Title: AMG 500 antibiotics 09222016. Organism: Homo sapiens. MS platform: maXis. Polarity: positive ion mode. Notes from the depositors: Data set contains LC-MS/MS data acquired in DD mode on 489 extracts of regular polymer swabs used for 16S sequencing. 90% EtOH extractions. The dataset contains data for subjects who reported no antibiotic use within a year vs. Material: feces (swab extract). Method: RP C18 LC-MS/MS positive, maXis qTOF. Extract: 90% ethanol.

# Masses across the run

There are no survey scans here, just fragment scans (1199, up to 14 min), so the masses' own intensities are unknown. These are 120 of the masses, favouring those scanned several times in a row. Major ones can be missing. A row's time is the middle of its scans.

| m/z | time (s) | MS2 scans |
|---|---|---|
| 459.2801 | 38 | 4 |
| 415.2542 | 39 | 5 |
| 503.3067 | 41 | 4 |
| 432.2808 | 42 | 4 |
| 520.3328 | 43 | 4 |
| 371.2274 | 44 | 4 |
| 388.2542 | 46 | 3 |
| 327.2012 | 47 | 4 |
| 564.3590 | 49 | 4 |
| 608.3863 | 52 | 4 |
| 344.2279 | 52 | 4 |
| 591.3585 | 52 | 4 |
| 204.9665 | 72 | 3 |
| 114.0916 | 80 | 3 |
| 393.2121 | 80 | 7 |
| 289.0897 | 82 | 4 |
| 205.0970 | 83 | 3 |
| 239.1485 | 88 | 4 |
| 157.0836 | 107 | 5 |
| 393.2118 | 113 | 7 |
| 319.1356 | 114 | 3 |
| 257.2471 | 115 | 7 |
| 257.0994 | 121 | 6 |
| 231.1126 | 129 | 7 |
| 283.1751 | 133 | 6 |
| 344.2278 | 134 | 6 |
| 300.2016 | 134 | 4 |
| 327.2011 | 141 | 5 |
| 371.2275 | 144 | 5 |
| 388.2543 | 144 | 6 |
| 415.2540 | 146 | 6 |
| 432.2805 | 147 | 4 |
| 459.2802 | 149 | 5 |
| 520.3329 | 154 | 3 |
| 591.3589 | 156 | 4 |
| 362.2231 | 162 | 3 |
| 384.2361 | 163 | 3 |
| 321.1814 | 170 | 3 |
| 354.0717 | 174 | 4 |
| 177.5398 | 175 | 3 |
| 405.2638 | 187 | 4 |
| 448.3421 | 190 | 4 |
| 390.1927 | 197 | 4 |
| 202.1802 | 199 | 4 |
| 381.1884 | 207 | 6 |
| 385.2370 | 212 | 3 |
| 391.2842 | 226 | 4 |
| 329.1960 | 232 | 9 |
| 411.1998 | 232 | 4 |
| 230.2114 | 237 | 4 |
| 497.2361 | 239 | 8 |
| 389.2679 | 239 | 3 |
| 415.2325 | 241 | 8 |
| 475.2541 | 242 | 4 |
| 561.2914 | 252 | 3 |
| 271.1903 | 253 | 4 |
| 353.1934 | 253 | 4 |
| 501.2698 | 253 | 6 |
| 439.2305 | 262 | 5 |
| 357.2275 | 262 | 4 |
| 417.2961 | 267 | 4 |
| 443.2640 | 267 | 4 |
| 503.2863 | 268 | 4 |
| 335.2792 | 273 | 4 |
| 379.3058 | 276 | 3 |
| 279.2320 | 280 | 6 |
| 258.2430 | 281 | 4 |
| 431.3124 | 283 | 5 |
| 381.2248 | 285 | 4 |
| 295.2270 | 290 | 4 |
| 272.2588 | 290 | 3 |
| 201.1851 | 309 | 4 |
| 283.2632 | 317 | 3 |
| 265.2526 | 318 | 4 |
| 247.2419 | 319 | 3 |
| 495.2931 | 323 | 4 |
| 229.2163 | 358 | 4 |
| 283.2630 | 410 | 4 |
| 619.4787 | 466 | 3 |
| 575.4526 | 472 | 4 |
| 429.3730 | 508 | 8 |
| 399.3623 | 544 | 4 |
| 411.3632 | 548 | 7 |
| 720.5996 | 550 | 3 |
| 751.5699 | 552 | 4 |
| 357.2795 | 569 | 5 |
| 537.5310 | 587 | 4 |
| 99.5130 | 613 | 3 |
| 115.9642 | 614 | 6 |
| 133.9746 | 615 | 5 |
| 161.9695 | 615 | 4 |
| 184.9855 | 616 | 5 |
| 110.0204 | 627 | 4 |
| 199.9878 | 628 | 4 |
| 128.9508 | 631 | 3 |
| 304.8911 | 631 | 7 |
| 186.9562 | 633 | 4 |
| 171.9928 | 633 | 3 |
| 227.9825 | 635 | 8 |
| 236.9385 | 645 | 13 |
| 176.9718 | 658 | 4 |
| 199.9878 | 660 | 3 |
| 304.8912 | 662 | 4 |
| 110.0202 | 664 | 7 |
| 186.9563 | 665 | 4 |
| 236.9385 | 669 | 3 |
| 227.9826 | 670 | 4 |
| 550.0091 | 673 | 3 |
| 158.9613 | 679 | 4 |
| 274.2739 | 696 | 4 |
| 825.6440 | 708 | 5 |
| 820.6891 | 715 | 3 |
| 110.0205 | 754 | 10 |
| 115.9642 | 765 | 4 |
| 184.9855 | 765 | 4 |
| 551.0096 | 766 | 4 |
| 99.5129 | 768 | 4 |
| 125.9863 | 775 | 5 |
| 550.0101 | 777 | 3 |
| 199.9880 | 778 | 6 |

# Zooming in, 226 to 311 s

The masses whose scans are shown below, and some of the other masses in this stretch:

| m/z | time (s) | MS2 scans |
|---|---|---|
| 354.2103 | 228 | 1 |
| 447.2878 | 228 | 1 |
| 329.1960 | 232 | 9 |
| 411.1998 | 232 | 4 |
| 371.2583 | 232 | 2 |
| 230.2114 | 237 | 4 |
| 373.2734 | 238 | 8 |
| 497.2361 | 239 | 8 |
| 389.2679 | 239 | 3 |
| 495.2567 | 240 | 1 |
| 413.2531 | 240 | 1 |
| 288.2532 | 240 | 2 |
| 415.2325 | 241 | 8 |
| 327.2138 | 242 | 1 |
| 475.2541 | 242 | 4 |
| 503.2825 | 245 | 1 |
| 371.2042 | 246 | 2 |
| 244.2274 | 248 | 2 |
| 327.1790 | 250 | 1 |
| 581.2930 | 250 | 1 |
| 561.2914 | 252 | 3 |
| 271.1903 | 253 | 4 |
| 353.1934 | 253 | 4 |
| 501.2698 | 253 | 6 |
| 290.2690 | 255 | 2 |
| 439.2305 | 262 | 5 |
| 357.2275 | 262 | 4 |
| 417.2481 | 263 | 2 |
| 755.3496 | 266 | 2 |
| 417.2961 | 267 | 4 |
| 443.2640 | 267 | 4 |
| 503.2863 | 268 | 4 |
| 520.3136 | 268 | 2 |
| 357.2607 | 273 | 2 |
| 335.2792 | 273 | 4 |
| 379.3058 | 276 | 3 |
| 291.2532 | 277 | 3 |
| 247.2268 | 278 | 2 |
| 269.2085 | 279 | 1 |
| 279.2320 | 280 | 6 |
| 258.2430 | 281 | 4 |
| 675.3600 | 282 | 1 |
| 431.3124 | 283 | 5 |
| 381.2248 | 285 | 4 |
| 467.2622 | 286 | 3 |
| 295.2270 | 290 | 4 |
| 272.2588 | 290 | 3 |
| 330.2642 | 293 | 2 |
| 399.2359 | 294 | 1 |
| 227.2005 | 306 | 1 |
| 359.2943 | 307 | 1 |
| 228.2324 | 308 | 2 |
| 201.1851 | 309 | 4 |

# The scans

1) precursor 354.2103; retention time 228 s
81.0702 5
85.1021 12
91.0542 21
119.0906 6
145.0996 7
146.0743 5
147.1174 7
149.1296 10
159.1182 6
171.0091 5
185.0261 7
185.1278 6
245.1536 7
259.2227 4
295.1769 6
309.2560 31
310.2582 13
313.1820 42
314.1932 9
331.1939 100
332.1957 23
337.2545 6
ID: By mass alone: 147.1174 C11H15+, 91.0542 C7H7+, 81.0702 C6H9+. Often a marker: 91.0542 (benzyl or tropylium); isomers are possible. Formula: undetermined. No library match.

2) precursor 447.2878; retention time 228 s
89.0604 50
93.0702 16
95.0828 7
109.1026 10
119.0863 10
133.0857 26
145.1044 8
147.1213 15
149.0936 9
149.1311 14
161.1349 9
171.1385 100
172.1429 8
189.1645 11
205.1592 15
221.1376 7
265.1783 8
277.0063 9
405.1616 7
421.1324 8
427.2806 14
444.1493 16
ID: Losses from the precursor: HF to 427.2806. By mass alone: 171.1385 C10H19O2+, 133.0857 C6H13O3+, 93.0702 C7H9+. Often a marker: 133.0857 (polyethylene glycol unit); isomers are possible. Formula: undetermined. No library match.

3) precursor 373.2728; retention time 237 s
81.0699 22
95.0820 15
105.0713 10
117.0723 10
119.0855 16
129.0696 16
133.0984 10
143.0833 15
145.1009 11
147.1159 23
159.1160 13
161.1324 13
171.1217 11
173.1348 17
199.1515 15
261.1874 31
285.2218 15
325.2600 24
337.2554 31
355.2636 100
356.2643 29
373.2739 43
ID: Best ion formula, uncertain: C24H37O3+. Confidence 0.84.
Peak formulas, by exact mass: 373.2739: precursor; 355.2636: C24H35O2+ loss of H2O; 285.2218: C20H29O+ loss of C4H8O2; 161.1324: C12H17+; 159.1160: C12H15+; 147.1159: C11H15+; 145.1009: C11H13+; 129.0696: C10H9+; 119.0855: C9H11+; 81.0699: C6H9+

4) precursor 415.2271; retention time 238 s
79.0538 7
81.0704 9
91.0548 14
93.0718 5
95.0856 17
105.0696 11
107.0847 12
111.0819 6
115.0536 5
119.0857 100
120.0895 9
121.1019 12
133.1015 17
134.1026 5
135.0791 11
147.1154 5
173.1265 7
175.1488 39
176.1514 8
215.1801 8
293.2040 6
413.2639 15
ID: By mass alone: 133.1015 C10H13+, 119.0857 C9H11+, 105.0696 C8H9+, 95.0856 C7H11+, 91.0548 C7H7+, 81.0704 C6H9+, 79.0538 C6H7+. Formula: undetermined. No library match.

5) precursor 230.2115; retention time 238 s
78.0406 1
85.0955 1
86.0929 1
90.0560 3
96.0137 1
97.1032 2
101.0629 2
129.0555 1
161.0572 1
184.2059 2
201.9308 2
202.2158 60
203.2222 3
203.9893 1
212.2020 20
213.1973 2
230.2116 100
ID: C13H28NO2+; most likely C13H27NO2 as [M+H]+. No structure assigned. A better scan would help confirm this. Confidence 0.89.
Peak formulas, by exact mass: 230.2116: precursor; 202.2158: C12H28NO+ loss of CO

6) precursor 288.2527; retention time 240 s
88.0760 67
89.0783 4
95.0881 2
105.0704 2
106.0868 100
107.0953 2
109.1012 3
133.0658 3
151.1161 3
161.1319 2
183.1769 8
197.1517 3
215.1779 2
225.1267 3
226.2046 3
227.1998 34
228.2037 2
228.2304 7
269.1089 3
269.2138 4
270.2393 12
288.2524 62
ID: [M+H]+ of C16H33NO3; probably Lauryl diethanolamide, CCCCCCCCCCCC(=O)N(CCO)CCO or a near isomer. A better scan would help confirm this. Confidence 0.77.
Peak formulas, by exact mass: 288.2524: precursor; 227.1998: C14H27O2+ loss of C2H7NO; 106.0868: C4H12NO2+ loss of C12H22O; 88.0760: C4H10NO+
Chance of each structure for C16H33NO3 [M+H]+: Lauryl diethanolamide, CCCCCCCCCCCC(=O)N(CCO)CCO (45%); not listed (55%)

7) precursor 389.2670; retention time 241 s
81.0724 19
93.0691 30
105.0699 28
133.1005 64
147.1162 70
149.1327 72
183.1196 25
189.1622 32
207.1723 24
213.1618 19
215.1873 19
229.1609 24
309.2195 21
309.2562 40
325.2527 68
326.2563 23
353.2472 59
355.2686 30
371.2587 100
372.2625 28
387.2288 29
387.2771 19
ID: Best ion formula, uncertain: C24H37O4+. A better scan would help confirm this. Confidence 0.86.
Peak formulas, by exact mass: 371.2587: C24H35O3+ loss of H2O; 353.2472: C24H33O2+ loss of 2 H2O; 325.2527: C23H33O+ loss of CH2O2 + H2O; 149.1327: C11H17+; 147.1162: C11H15+; 133.1005: C10H13+; 105.0699: C8H9+; 93.0691: C7H9+
Chance of each structure for C24H36O4 [M+H]+: 3,12-Diketocholanic acid, CC(CCC(=O)O)C1CCC2C3CCC4CC(=O)CCC4(C)C3CC(=O)C12C (15%); 9(11),(5beta)-Cholenic acid-3alpha-ol-12-one, CC(CCC(=O)O)C1CCC2C3CCC4CC(O)CCC4(C)C3=CC(=O)C12C (5%); 3alpha-Hydroxy-12-oxo-5beta-chol-7-en-24-oic Acid, CC(CCC(=O)O)C1CCC2C3=CCC4CC(O)CCC4(C)C3CC(=O)C21C (3%); not listed (77%)

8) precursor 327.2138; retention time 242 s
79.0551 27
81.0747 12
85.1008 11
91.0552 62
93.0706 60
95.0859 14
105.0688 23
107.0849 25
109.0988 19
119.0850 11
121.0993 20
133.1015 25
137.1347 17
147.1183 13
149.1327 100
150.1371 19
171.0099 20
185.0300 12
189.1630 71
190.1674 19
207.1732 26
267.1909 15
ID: [M+Na]+ of C16H32O5; best candidate, uncertain: 2-[2-(2-hydroxyethoxy)ethoxy]ethyl decanoate, CCCCCCCCCC(=O)OCCOCCOCCO. This ion alone may not settle the call. Confidence 0.51.
Peak formulas, by exact mass: 189.1630: C14H21+; 149.1327: C11H17+; 133.1015: C10H13+; 119.0850: C9H11+; 107.0849: C8H11+; 95.0859: C7H11+; 93.0706: C7H9+; 91.0552: C7H7+; 85.1008: C6H13+; 79.0551: C6H7+

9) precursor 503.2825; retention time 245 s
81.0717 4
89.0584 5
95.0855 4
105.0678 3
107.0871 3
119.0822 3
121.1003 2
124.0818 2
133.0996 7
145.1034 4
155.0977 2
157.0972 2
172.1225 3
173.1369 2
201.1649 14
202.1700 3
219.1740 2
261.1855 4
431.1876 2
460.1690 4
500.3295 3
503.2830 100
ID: Best ion formula, uncertain: C23H44NaO10+.

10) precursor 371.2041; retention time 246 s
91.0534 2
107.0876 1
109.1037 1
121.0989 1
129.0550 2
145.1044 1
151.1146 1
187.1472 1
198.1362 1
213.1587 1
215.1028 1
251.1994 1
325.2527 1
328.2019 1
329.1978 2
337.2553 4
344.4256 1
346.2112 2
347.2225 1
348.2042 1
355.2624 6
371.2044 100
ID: Best ion formula, uncertain: C17H32NaO7+. This ion alone may not settle the call.

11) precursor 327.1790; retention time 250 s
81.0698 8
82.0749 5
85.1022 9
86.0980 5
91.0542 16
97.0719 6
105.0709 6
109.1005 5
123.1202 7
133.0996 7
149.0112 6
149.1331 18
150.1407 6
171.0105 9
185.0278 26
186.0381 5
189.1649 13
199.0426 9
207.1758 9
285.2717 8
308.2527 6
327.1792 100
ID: By mass alone: 91.0542 C7H7+, 81.0698 C6H9+. Often a marker: 91.0542 (benzyl or tropylium); isomers are possible. Formula: undetermined. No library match.

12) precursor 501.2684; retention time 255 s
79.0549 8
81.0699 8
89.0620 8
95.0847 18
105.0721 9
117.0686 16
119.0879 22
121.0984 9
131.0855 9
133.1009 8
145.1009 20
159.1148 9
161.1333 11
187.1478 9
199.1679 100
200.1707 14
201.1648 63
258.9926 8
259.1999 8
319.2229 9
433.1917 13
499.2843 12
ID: Best ion formula, uncertain: C25H41O10+. A better scan would help confirm this.

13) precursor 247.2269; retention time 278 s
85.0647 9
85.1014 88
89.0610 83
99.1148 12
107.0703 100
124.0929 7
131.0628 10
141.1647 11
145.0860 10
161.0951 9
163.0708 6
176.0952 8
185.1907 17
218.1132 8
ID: By mass alone: 107.0703 C4H11O3+, 85.1014 C6H13+. Formula: undetermined. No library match.

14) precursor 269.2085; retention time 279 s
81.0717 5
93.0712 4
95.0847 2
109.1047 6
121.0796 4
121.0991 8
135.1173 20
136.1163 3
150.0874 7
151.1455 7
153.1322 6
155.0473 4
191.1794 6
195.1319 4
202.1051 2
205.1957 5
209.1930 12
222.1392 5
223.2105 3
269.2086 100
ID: Ion formula C14H30NaO3+; adduct and structure open. This ion alone may not settle the call.

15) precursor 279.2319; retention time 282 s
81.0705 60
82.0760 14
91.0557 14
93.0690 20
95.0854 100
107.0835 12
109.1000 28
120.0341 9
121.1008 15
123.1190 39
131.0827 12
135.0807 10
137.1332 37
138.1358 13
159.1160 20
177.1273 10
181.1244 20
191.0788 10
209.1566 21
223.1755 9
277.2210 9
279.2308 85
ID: Ion formula C18H31O2+; adduct and structure open. Confidence 1.00.
Peak formulas, by exact mass: 279.2308: precursor; 177.1273: C12H17O+ loss of C6H14O; 137.1332: C10H17+ loss of C8H14O2; 135.0807: C9H11O+ loss of C9H20O; 121.1008: C9H13+ loss of C9H18O2; 95.0854: C7H11+ loss of C11H20O2; 93.0690: C7H9+ loss of C11H22O2; 81.0705: C6H9+ loss of C12H22O2

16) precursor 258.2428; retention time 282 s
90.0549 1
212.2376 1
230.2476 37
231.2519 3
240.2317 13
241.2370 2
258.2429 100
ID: C15H32NO2+; most likely C15H31NO2 as [M+H]+. No structure assigned. Confidence 0.95.
Peak formulas, by exact mass: 258.2429: precursor; 240.2317: C15H30NO+ loss of H2O; 230.2476: C14H32NO+ loss of CO

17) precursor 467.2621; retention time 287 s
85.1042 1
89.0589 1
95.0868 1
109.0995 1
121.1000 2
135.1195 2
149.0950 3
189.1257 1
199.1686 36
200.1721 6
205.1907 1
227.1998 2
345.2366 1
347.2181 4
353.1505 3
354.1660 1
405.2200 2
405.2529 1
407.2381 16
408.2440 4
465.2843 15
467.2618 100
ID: Best ion formula, uncertain: C23H40NaO8+. A better scan would help confirm this.

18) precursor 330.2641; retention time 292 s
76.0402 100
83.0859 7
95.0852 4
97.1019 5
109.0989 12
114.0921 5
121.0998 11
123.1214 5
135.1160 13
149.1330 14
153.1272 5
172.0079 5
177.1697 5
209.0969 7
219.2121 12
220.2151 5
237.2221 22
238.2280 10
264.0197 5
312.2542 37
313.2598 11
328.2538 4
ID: [M+H]+ of C18H35NO4; a weak lead is 3-hydroxyhexadecanoyl glycine, CCCCCCCCCCCCCC(O)CC(=O)NCC(=O)O or something close to it. A better scan would help confirm this. Confidence 0.54.
Peak formulas, by exact mass: 312.2542: C18H34NO3+ loss of H2O; 237.2221: C16H29O+ loss of C2H7NO3; 153.1272: C10H17O+ loss of C8H19NO3; 149.1330: C11H17+; 135.1160: C10H15+; 114.0921: C6H12NO+; 97.1019: C7H13+; 95.0852: C7H11+; 83.0859: C6H11+; 76.0402: C2H6NO2+
Chance of each structure for C18H35NO4 [M+H]+: 3-hydroxyhexadecanoyl glycine, CCCCCCCCCCCCCC(O)CC(=O)NCC(=O)O (19%); not listed (81%)

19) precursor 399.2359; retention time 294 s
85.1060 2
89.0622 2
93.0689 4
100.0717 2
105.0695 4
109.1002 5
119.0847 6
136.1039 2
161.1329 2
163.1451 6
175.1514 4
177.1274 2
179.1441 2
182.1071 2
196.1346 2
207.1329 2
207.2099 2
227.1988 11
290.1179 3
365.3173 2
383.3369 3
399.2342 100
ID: Best ion formula, uncertain: C19H36NaO7+. This ion alone may not settle the call.

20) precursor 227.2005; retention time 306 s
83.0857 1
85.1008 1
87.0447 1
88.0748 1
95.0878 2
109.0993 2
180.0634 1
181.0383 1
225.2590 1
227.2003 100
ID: C14H27O2+; most likely C14H26O2 as [M+H]+. No structure assigned.

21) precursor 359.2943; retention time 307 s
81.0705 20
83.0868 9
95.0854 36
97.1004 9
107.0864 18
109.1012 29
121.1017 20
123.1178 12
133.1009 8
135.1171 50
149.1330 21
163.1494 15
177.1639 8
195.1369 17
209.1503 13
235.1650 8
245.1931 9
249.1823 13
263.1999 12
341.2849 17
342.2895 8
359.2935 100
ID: [M+H-H2O]+ of C24H40O3; best candidate, uncertain: Lithocholic acid, CC(CCC(=O)O)C1CCC2C3CCC4CC(O)CCC4(C)C3CCC12C. Confidence 0.58.
Peak formulas, by exact mass: 359.2935: precursor; 341.2849: C24H37O+ loss of H2O; 263.1999: C17H27O2+ loss of C7H12; 177.1639: C13H21+ loss of C11H18O2; 149.1330: C11H17+; 135.1171: C10H15+; 133.1009: C10H13+; 123.1178: C9H15+; 121.1017: C9H13+; 109.1012: C8H13+; 107.0864: C8H11+; 97.1004: C7H13+; 95.0854: C7H11+; 81.0705: C6H9+
Chance of each structure for C24H40O3 [M+H-H2O]+: Lithocholic acid, CC(CCC(=O)O)C1CCC2C3CCC4CC(O)CCC4(C)C3CCC12C (58%); CC(CCC(=O)O)C1CCC2C3CCC4CCCC(O)C4(C)C3CCC12C (4%); 7alpha-Hydroxy-5beta-cholan-24-oic Acid, CC(CCC(=O)O)C1CCC2C3C(O)CC4CCCCC4(C)C3CCC12C (3%); not listed (35%)

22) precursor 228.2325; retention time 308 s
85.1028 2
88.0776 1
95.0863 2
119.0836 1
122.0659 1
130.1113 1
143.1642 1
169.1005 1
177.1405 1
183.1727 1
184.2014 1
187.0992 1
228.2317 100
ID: Best ion formula, uncertain: C14H30NO+.

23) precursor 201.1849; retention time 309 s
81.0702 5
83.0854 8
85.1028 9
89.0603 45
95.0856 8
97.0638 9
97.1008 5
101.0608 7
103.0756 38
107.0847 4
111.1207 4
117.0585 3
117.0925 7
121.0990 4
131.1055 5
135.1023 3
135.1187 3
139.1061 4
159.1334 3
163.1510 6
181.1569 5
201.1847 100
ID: C12H25O2+; most likely C12H24O2 as [M+H]+. No structure assigned. A better scan would help confirm this. Confidence 0.92.
Peak formulas, by exact mass: 201.1847: precursor; 107.0847: C8H11+; 103.0756: C5H11O2+ loss of C7H14; 97.1008: C7H13+ loss of C5H12O2; 97.0638: C6H9O+; 95.0856: C7H11+; 83.0854: C6H11+ loss of C6H14O2; 81.0702: C6H9+

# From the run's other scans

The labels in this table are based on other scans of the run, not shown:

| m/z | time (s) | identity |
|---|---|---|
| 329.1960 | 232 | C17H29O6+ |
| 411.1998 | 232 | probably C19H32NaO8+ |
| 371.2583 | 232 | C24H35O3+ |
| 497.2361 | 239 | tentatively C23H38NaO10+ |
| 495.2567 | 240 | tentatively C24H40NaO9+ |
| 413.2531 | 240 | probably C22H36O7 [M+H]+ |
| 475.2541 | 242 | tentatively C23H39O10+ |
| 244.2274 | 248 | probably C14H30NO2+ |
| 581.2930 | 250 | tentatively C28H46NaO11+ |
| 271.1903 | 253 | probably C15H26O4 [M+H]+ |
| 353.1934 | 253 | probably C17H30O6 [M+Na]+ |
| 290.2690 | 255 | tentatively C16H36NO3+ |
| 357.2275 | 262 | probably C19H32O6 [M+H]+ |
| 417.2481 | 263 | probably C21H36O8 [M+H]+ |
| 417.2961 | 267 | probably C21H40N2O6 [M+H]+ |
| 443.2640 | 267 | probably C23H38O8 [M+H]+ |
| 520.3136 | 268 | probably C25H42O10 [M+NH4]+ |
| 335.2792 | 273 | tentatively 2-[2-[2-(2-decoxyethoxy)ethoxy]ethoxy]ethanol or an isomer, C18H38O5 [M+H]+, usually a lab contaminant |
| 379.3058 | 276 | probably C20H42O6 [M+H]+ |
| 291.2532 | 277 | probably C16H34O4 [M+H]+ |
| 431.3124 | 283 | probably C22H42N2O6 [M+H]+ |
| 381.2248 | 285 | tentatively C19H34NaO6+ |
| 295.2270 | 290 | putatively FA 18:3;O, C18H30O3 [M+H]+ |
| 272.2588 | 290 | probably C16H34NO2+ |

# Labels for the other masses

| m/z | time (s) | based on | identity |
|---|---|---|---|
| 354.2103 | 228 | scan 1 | unknown |
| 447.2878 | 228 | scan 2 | unknown |
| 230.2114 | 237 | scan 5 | probably C13H27NO2 [M+H]+ |
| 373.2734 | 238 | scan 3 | tentatively C24H37O3+ |
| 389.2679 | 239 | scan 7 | tentatively C24H37O4+ |
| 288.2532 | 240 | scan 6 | likely Lauryl diethanolamide or an isomer, C16H33NO3 [M+H]+, usually a lab contaminant |
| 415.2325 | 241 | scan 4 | unknown |
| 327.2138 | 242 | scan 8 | tentatively 2-[2-(2-hydroxyethoxy)ethoxy]ethyl decanoate, C16H32O5 [M+Na]+, usually a lab contaminant |
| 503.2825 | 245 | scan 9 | tentatively C23H44NaO10+ |
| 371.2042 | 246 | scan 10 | tentatively C17H32NaO7+ |
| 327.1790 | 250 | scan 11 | unknown |
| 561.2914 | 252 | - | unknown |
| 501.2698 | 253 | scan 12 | tentatively C25H41O10+ |
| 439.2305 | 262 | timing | probably [M+Na]+ of the molecule that gives 417.2481 (C21H36O8) |
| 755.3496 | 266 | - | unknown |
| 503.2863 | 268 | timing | probably [M+H]+ of the molecule that gives 520.3136 (C25H42O10) |
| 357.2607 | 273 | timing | probably [M+Na]+ of the molecule that gives 335.2792 (C18H38O5), usually a lab contaminant |
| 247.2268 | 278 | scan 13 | unknown |
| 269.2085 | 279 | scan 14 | probably C14H30NaO3+ |
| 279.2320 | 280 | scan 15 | C18H31O2+ |
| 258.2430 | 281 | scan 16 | probably C15H31NO2 [M+H]+ |
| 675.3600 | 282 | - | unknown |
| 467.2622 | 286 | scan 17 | tentatively C23H40NaO8+ |
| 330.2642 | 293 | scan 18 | tentatively 3-hydroxyhexadecanoyl glycine or an isomer, C18H35NO4 [M+H]+ |
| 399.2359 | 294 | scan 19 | tentatively C19H36NaO7+ |
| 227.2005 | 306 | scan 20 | probably C14H26O2 [M+H]+ |
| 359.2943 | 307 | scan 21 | tentatively Lithocholic acid, C24H40O3 [M+H-H2O]+ |
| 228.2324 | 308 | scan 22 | tentatively C14H30NO+ |
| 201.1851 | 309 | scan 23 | probably C12H24O2 [M+H]+ |

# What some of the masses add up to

- At 263 s, 2 masses probably come from one molecule, C21H36O8: 417.2481 [M+H]+ and 439.2305 [M+Na]+.
- At 268 s, 2 masses probably come from one molecule, C25H42O10: 520.3136 [M+NH4]+ and 503.2863 [M+H]+.
- At 273 s, 2 masses probably come from one molecule, tentatively 2-[2-[2-(2-decoxyethoxy)ethoxy]ethoxy]ethanol or an isomer (C18H38O5), usually a lab contaminant: 335.2792 [M+H]+ and 357.2607 [M+Na]+.